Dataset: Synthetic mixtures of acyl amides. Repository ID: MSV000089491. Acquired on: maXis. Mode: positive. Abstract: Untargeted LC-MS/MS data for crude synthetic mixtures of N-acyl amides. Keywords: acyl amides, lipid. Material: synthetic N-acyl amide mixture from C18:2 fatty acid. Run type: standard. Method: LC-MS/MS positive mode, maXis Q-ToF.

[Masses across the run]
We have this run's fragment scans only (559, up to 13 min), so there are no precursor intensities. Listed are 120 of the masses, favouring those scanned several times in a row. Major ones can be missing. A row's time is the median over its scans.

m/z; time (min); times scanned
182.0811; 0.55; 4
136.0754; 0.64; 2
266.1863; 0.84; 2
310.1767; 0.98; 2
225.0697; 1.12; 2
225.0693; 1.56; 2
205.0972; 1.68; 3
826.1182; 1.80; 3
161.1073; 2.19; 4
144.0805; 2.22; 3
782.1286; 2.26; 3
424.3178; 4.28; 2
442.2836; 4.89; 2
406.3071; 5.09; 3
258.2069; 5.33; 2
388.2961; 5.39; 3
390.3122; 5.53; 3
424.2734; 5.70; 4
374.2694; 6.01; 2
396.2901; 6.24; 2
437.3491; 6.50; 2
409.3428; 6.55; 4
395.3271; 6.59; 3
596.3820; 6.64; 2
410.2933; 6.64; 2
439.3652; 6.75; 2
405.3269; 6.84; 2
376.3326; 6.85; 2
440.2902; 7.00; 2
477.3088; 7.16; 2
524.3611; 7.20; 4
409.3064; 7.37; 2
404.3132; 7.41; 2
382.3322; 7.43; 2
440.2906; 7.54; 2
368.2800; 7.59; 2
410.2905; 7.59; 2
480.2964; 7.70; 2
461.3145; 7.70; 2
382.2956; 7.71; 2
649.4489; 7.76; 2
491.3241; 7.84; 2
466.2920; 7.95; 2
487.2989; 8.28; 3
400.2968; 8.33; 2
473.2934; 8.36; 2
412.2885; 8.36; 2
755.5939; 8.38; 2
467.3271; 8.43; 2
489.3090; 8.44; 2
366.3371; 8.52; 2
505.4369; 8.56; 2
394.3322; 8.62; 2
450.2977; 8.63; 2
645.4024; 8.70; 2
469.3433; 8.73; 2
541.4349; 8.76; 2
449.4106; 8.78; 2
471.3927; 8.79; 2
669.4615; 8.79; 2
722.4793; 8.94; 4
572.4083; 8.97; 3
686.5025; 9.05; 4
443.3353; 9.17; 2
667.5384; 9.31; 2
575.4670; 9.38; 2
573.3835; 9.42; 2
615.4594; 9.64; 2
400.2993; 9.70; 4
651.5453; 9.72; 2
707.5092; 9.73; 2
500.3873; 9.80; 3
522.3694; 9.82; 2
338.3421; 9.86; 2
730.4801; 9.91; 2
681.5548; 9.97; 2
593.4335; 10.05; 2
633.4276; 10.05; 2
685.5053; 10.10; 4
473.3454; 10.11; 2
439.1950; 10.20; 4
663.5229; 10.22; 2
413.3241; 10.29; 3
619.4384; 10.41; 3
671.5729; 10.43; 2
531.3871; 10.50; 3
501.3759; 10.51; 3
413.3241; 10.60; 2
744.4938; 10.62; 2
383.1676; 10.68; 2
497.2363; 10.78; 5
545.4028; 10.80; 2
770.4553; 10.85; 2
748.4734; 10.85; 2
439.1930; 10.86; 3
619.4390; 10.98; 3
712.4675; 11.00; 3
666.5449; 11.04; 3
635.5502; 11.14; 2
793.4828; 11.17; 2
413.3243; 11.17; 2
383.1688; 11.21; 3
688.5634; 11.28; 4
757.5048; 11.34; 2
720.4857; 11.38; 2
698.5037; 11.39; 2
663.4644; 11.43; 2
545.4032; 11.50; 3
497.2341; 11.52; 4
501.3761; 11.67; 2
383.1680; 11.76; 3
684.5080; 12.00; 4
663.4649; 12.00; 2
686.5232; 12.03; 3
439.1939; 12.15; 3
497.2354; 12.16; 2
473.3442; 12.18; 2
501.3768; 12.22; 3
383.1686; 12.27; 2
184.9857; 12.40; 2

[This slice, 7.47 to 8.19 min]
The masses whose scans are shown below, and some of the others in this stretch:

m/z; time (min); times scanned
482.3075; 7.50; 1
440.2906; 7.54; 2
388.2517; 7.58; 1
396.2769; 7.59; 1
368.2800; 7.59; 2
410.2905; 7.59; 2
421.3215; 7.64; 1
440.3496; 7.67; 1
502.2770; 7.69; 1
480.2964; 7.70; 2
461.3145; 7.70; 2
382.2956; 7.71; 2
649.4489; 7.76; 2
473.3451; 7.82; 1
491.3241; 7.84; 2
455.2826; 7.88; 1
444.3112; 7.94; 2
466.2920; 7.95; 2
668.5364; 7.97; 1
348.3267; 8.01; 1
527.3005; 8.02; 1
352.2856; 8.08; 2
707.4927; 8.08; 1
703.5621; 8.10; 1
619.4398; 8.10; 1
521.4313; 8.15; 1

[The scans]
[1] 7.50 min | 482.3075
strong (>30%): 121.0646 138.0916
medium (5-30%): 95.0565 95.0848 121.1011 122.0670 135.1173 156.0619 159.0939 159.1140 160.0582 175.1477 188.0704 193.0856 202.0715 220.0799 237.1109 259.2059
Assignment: By mass alone: 138.0916 C8H12NO+, 135.1173 C10H15+, 121.1011 C9H13+, 121.0646 C8H9O+, 95.0848 C7H11+. Formula: undetermined. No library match.

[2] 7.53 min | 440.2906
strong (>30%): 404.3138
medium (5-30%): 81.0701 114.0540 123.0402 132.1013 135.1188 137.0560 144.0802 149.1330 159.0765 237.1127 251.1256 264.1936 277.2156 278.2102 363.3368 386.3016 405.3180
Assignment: Losses from the precursor: HCl to 404.3138. By mass alone: 159.0765 C6H11N2O3+, 144.0802 C10H10N+, 81.0701 C6H9+. Formula: undetermined. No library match.

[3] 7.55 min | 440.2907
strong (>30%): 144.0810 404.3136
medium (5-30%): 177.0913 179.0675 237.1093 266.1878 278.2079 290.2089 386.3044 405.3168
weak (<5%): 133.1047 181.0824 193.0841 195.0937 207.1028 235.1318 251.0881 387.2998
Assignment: Losses from the precursor: HCl to 404.3136. By mass alone: 144.0810 C10H10N+. Formula: undetermined. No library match.

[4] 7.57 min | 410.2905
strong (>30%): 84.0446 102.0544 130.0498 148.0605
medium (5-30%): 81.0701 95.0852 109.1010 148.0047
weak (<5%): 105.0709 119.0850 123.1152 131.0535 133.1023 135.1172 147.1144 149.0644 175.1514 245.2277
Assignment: Ion C23H40NO5+, likely [M+H]+ of C23H39NO5; structure open. Class: Carboxylic acids and derivatives.
Peak formulas, by exact mass: 81.0701 = C6H9+; 84.0446 = C4H6NO+; 95.0852 = C7H11+; 102.0544 = C4H8NO2+; 109.1010 = C8H13+; 130.0498 = C5H8NO3+; 148.0605 = C5H10NO4+

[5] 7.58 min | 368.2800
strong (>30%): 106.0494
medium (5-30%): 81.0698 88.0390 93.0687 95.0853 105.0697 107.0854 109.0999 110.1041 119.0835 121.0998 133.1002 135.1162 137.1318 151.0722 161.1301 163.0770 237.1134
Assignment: Composition C21H38NO4+; not identified further. Class: Carboxylic acids and derivatives.
Peak formulas, by exact mass: 81.0698 = C6H9+; 88.0390 = C3H6NO2+; 95.0853 = C7H11+; 105.0697 = C8H9+; 106.0494 = C3H8NO3+; 107.0854 = C8H11+; 133.1002 = C10H13+; 135.1162 = C10H15+; 137.1318 = C10H17+

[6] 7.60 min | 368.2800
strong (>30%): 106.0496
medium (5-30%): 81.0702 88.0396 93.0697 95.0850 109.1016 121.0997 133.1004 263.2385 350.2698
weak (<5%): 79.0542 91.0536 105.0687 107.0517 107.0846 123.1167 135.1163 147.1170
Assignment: Composition C21H38NO4+; not identified further. Class: Carboxylic acids and derivatives.
Peak formulas, by exact mass: 79.0542 = C6H7+; 81.0702 = C6H9+; 88.0396 = C3H6NO2+; 93.0697 = C7H9+; 95.0850 = C7H11+; 106.0496 = C3H8NO3+; 107.0846 = C8H11+; 109.1016 = C8H13+; 133.1004 = C10H13+; 135.1163 = C10H15+; 147.1170 = C11H15+; 350.2698 = C21H36NO3+ loss of H2O

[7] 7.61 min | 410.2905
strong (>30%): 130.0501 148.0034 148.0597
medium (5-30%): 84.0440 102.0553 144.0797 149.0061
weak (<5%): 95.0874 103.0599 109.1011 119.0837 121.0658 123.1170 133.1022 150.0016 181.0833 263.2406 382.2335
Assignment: Ion C23H40NO5+, likely [M+H]+ of C23H39NO5; structure open.
Peak formulas, by exact mass: 84.0440 = C4H6NO+; 102.0553 = C4H8NO2+; 130.0501 = C5H8NO3+; 144.0797 = C10H10N+; 148.0597 = C5H10NO4+

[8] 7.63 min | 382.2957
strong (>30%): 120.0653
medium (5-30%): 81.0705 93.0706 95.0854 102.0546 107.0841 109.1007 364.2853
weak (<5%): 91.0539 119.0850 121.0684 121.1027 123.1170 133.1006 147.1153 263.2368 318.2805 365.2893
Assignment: FA 18:2 amide of threonine, C22H39NO4, [M+H]+ (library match).
Peak formulas, by exact mass: 81.0705 = C6H9+; 91.0539 = C7H7+; 93.0706 = C7H9+; 95.0854 = C7H11+; 102.0546 = C4H8NO2+; 109.1007 = C8H13+; 119.0850 = C9H11+; 120.0653 = C4H10NO3+; 123.1170 = C9H15+; 133.1006 = C10H13+; 263.2368 = C18H31O+; 364.2853 = C22H38NO3+ loss of H2O

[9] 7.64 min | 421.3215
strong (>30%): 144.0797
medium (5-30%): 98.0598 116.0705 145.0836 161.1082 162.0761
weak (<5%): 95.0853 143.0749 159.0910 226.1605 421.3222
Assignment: By mass alone: 162.0761 C6H12NO4+, 116.0705 C5H10NO2+, 98.0598 C5H8NO+. Formula: undetermined. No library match.

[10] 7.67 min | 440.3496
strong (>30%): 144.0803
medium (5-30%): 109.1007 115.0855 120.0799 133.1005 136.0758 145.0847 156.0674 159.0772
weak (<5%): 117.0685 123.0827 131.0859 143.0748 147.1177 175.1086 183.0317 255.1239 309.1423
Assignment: Tentative composition C24H46N3O4+. This scan alone may not settle the call.
Peak formulas, by exact mass: 109.1007 = C8H13+; 115.0855 = C5H11N2O+; 120.0799 = C8H10N+; 131.0859 = C10H11+; 133.1005 = C10H13+; 136.0758 = C8H10NO+; 144.0803 = C10H10N+; 159.0772 = C6H11N2O3+

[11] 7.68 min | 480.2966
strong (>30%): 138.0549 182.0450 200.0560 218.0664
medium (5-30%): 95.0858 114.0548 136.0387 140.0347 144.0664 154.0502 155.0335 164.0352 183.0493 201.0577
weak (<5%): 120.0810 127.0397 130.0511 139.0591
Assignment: By mass alone: 154.0502 C7H8NO3+, 138.0549 C7H8NO2+, 114.0548 C5H8NO2+, 95.0858 C7H11+. Formula: undetermined. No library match.

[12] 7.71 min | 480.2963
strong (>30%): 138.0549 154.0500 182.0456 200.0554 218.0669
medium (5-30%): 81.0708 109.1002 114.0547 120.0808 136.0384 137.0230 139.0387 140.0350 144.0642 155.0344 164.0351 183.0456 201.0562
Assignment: By mass alone: 154.0500 C7H8NO3+, 139.0387 C7H7O3+, 138.0549 C7H8NO2+, 120.0808 C8H10N+, 114.0547 C5H8NO2+. Formula: undetermined. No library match.

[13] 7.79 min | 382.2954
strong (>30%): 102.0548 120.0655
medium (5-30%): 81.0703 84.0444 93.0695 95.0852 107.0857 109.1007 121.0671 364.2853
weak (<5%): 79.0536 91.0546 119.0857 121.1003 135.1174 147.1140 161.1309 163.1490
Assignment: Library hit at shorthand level: FA 18:2 amide of threonine | C22H39NO4 | [M+H]+. Belongs to N-acyl amide.
Peak formulas, by exact mass: 79.0536 = C6H7+; 81.0703 = C6H9+; 84.0444 = C4H6NO+; 91.0546 = C7H7+; 93.0695 = C7H9+; 95.0852 = C7H11+; 102.0548 = C4H8NO2+; 107.0857 = C8H11+; 109.1007 = C8H13+; 119.0857 = C9H11+; 120.0655 = C4H10NO3+; 121.1003 = C9H13+; 135.1174 = C10H15+; 364.2853 = C22H38NO3+ loss of H2O

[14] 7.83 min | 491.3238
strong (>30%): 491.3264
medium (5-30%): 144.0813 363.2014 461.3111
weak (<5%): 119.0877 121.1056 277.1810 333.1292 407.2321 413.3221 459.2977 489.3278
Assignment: Losses from the precursor: CH2O to 461.3111, CH4O to 459.2977. By mass alone: 144.0813 C10H10N+. Formula: undetermined. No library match.

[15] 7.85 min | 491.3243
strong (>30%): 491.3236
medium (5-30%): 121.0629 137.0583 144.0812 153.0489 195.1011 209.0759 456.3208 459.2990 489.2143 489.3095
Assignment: Tentative composition C29H44N2NaO3+.
Peak formulas, by exact mass: 121.0629 = C6H10NaO+; 144.0812 = C10H10N+; 195.1011 = C11H15O3+; 459.2990 = C28H40N2NaO2+ loss of CH4O; 491.3236 = C29H44N2NaO3+ (precursor)

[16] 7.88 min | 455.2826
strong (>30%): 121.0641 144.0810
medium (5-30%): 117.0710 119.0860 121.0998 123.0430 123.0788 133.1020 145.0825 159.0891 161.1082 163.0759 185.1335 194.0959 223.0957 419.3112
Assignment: By mass alone: 144.0810 C10H10N+, 119.0860 C9H11+. Formula: undetermined. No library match.

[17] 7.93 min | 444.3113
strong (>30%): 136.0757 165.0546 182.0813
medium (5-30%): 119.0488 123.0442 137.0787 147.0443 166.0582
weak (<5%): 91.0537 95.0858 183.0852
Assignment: FA 18:2 amide of tyrosine, C27H41NO4, [M+H]+ (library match).
Peak formulas, by exact mass: 91.0537 = C7H7+; 95.0858 = C7H11+; 119.0488 = C8H7O+; 123.0442 = C7H7O2+; 136.0757 = C8H10NO+; 147.0443 = C9H7O2+; 165.0546 = C9H9O3+; 182.0813 = C9H12NO3+

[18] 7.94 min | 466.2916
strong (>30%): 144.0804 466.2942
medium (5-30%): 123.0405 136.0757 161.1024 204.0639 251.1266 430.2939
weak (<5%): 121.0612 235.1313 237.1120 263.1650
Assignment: Comes out with scan 17, and the two masses fit one molecule, C27H41NO4, as [M+H]+ there and [M+Na]+ here. A weak lead: FA 18:2 amide of tyrosine, C27H41NO4, [M+Na]+. Another ion of the same compound would help confirm this.
Peak formulas, by exact mass: 121.0612 = C6H10NaO+; 136.0757 = C8H10NO+; 144.0804 = C10H10N+; 237.1120 = C13H17O4+; 251.1266 = C14H19O4+; 263.1650 = C16H23O3+; 466.2942 = C27H41NNaO4+ (precursor)

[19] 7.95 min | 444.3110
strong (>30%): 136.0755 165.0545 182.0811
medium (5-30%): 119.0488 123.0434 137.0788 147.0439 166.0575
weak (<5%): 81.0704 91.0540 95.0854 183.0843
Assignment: FA 18:2 amide of tyrosine, C27H41NO4, [M+H]+ (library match).
Peak formulas, by exact mass: 81.0704 = C6H9+; 91.0540 = C7H7+; 95.0854 = C7H11+; 119.0488 = C8H7O+; 123.0434 = C7H7O2+; 136.0755 = C8H10NO+; 147.0439 = C9H7O2+; 165.0545 = C9H9O3+; 182.0811 = C9H12NO3+

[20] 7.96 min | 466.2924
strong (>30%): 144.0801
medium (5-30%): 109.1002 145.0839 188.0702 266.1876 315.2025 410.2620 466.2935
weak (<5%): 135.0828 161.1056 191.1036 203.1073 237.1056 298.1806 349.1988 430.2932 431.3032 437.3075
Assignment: Comes out with scan 17, and together they fit one molecule, C27H41NO4, as [M+H]+ there and [M+Na]+ here. A weak lead: FA 18:2 amide of tyrosine, C27H41NO4, [M+Na]+. Another ion of the same compound would help confirm this.
Peak formulas, by exact mass: 109.1002 = C8H13+; 144.0801 = C10H10N+; 188.0702 = C11H10NO2+; 266.1876 = C17H25NNa+; 298.1806 = C19H24NO2+; 466.2935 = C27H41NNaO4+ (precursor)

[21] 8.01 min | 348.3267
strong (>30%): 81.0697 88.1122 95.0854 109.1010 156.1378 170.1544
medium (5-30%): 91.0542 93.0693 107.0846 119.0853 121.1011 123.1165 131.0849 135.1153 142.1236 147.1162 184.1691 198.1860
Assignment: Composition C23H42NO+; not identified further. Class: Fatty Acyls.
Peak formulas, by exact mass: 81.0697 = C6H9+; 88.1122 = C5H14N+; 91.0542 = C7H7+; 93.0693 = C7H9+; 95.0854 = C7H11+; 107.0846 = C8H11+; 109.1010 = C8H13+; 119.0853 = C9H11+; 121.1011 = C9H13+; 123.1165 = C9H15+; 131.0849 = C10H11+; 147.1162 = C11H15+; 156.1378 = C9H18NO+; 170.1544 = C10H20NO+; 184.1691 = C11H22NO+

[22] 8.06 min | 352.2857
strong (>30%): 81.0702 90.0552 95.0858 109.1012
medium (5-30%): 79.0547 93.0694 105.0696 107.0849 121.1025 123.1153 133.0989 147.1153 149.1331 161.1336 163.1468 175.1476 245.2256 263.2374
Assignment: Composition C21H38NO3+; not identified further. Class: Carboxylic acids and derivatives.
Peak formulas, by exact mass: 79.0547 = C6H7+; 81.0702 = C6H9+; 90.0552 = C3H8NO2+; 93.0694 = C7H9+; 95.0858 = C7H11+; 105.0696 = C8H9+; 107.0849 = C8H11+; 109.1012 = C8H13+; 149.1331 = C11H17+; 175.1476 = C13H19+; 245.2256 = C18H29+; 263.2374 = C18H31O+ loss of C3H7NO2

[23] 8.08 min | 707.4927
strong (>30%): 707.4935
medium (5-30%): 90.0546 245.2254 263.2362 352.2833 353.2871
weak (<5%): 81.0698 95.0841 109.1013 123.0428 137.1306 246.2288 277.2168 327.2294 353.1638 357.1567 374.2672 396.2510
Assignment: By mass alone: 109.1013 C8H13+, 90.0546 C3H8NO2+, 81.0698 C6H9+. Formula: undetermined. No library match.

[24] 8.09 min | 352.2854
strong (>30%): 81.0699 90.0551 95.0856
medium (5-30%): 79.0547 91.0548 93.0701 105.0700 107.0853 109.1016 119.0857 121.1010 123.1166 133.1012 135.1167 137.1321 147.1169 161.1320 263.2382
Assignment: Composition C21H38NO3+; not identified further. Class: Carboxylic acids and derivatives.
Peak formulas, by exact mass: 79.0547 = C6H7+; 81.0699 = C6H9+; 90.0551 = C3H8NO2+; 91.0548 = C7H7+; 93.0701 = C7H9+; 95.0856 = C7H11+; 105.0700 = C8H9+; 107.0853 = C8H11+; 109.1016 = C8H13+; 119.0857 = C9H11+; 121.1010 = C9H13+; 123.1166 = C9H15+; 133.1012 = C10H13+; 135.1167 = C10H15+; 137.1321 = C10H17+; 147.1169 = C11H15+; 161.1320 = C12H17+

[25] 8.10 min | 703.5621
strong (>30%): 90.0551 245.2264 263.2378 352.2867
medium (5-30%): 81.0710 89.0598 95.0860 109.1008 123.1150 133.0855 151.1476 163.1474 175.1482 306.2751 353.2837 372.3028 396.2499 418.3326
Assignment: A weak lead: FA 18:2 amide of alanine, C21H37NO3, [2M+H]+. Another ion of the same compound would help confirm this.
Peak formulas, by exact mass: 90.0551 = C3H8NO2+; 95.0860 = C7H11+; 109.1008 = C8H13+; 151.1476 = C11H19+; 163.1474 = C12H19+; 175.1482 = C13H19+; 245.2264 = C18H29+; 352.2867 = C24H36N2+•; 353.2837 = C25H37O+; 372.3028 = C25H40O2+•; 396.2499 = C22H36O6+•; 418.3326 = C26H44NO3+

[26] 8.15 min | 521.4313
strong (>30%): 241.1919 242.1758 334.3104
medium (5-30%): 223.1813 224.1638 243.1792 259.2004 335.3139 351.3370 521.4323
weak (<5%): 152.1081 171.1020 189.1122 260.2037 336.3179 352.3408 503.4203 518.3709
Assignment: Tentative composition C31H57N2O4+.
Peak formulas, by exact mass: 224.1638 = C13H22NO2+; 242.1758 = C13H24NO3+; 259.2004 = C13H27N2O3+; 334.3104 = C22H40NO+; 351.3370 = C22H43N2O+; 521.4323 = C31H57N2O4+ (precursor)

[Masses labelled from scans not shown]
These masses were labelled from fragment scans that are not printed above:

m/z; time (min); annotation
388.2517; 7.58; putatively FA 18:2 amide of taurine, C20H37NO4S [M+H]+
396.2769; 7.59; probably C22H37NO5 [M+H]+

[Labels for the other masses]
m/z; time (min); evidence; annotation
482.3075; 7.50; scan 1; not assigned
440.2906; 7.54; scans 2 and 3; not assigned
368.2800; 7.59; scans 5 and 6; C21H38NO4+
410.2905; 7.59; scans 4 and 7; probably C23H39NO5 [M+H]+
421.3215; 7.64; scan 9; not assigned
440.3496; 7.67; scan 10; tentatively C24H46N3O4+
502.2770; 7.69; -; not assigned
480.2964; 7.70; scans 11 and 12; not assigned
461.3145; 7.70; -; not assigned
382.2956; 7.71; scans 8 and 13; putatively FA 18:2 amide of threonine, C22H39NO4 [M+H]+
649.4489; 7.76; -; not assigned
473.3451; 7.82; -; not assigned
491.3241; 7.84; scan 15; tentatively C29H44N2NaO3+
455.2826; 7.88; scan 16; not assigned
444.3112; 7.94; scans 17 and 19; putatively FA 18:2 amide of tyrosine, C27H41NO4 [M+H]+
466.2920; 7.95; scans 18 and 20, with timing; probably [M+Na]+ of the molecule that gives 444.3112 (putatively FA 18:2 amide of tyrosine)
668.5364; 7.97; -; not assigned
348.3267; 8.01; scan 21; C23H42NO+
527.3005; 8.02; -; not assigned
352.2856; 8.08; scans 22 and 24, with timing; probably [M+H]+ of the molecule that gives 703.5621 (tentatively FA 18:2 amide of alanine)
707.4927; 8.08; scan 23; not assigned
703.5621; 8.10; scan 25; tentatively FA 18:2 amide of alanine, C21H37NO3 [2M+H]+
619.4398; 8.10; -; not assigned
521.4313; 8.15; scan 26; tentatively C31H57N2O4+

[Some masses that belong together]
- At 7.94 min, 2 masses probably come from one molecule, putatively FA 18:2 amide of tyrosine (C27H41NO4): 444.3112 [M+H]+ and 466.2920 [M+Na]+.
- At 8.10 min, 2 masses probably come from one molecule, tentatively FA 18:2 amide of alanine (C21H37NO3): 703.5621 [2M+H]+ and 352.2856 [M+H]+.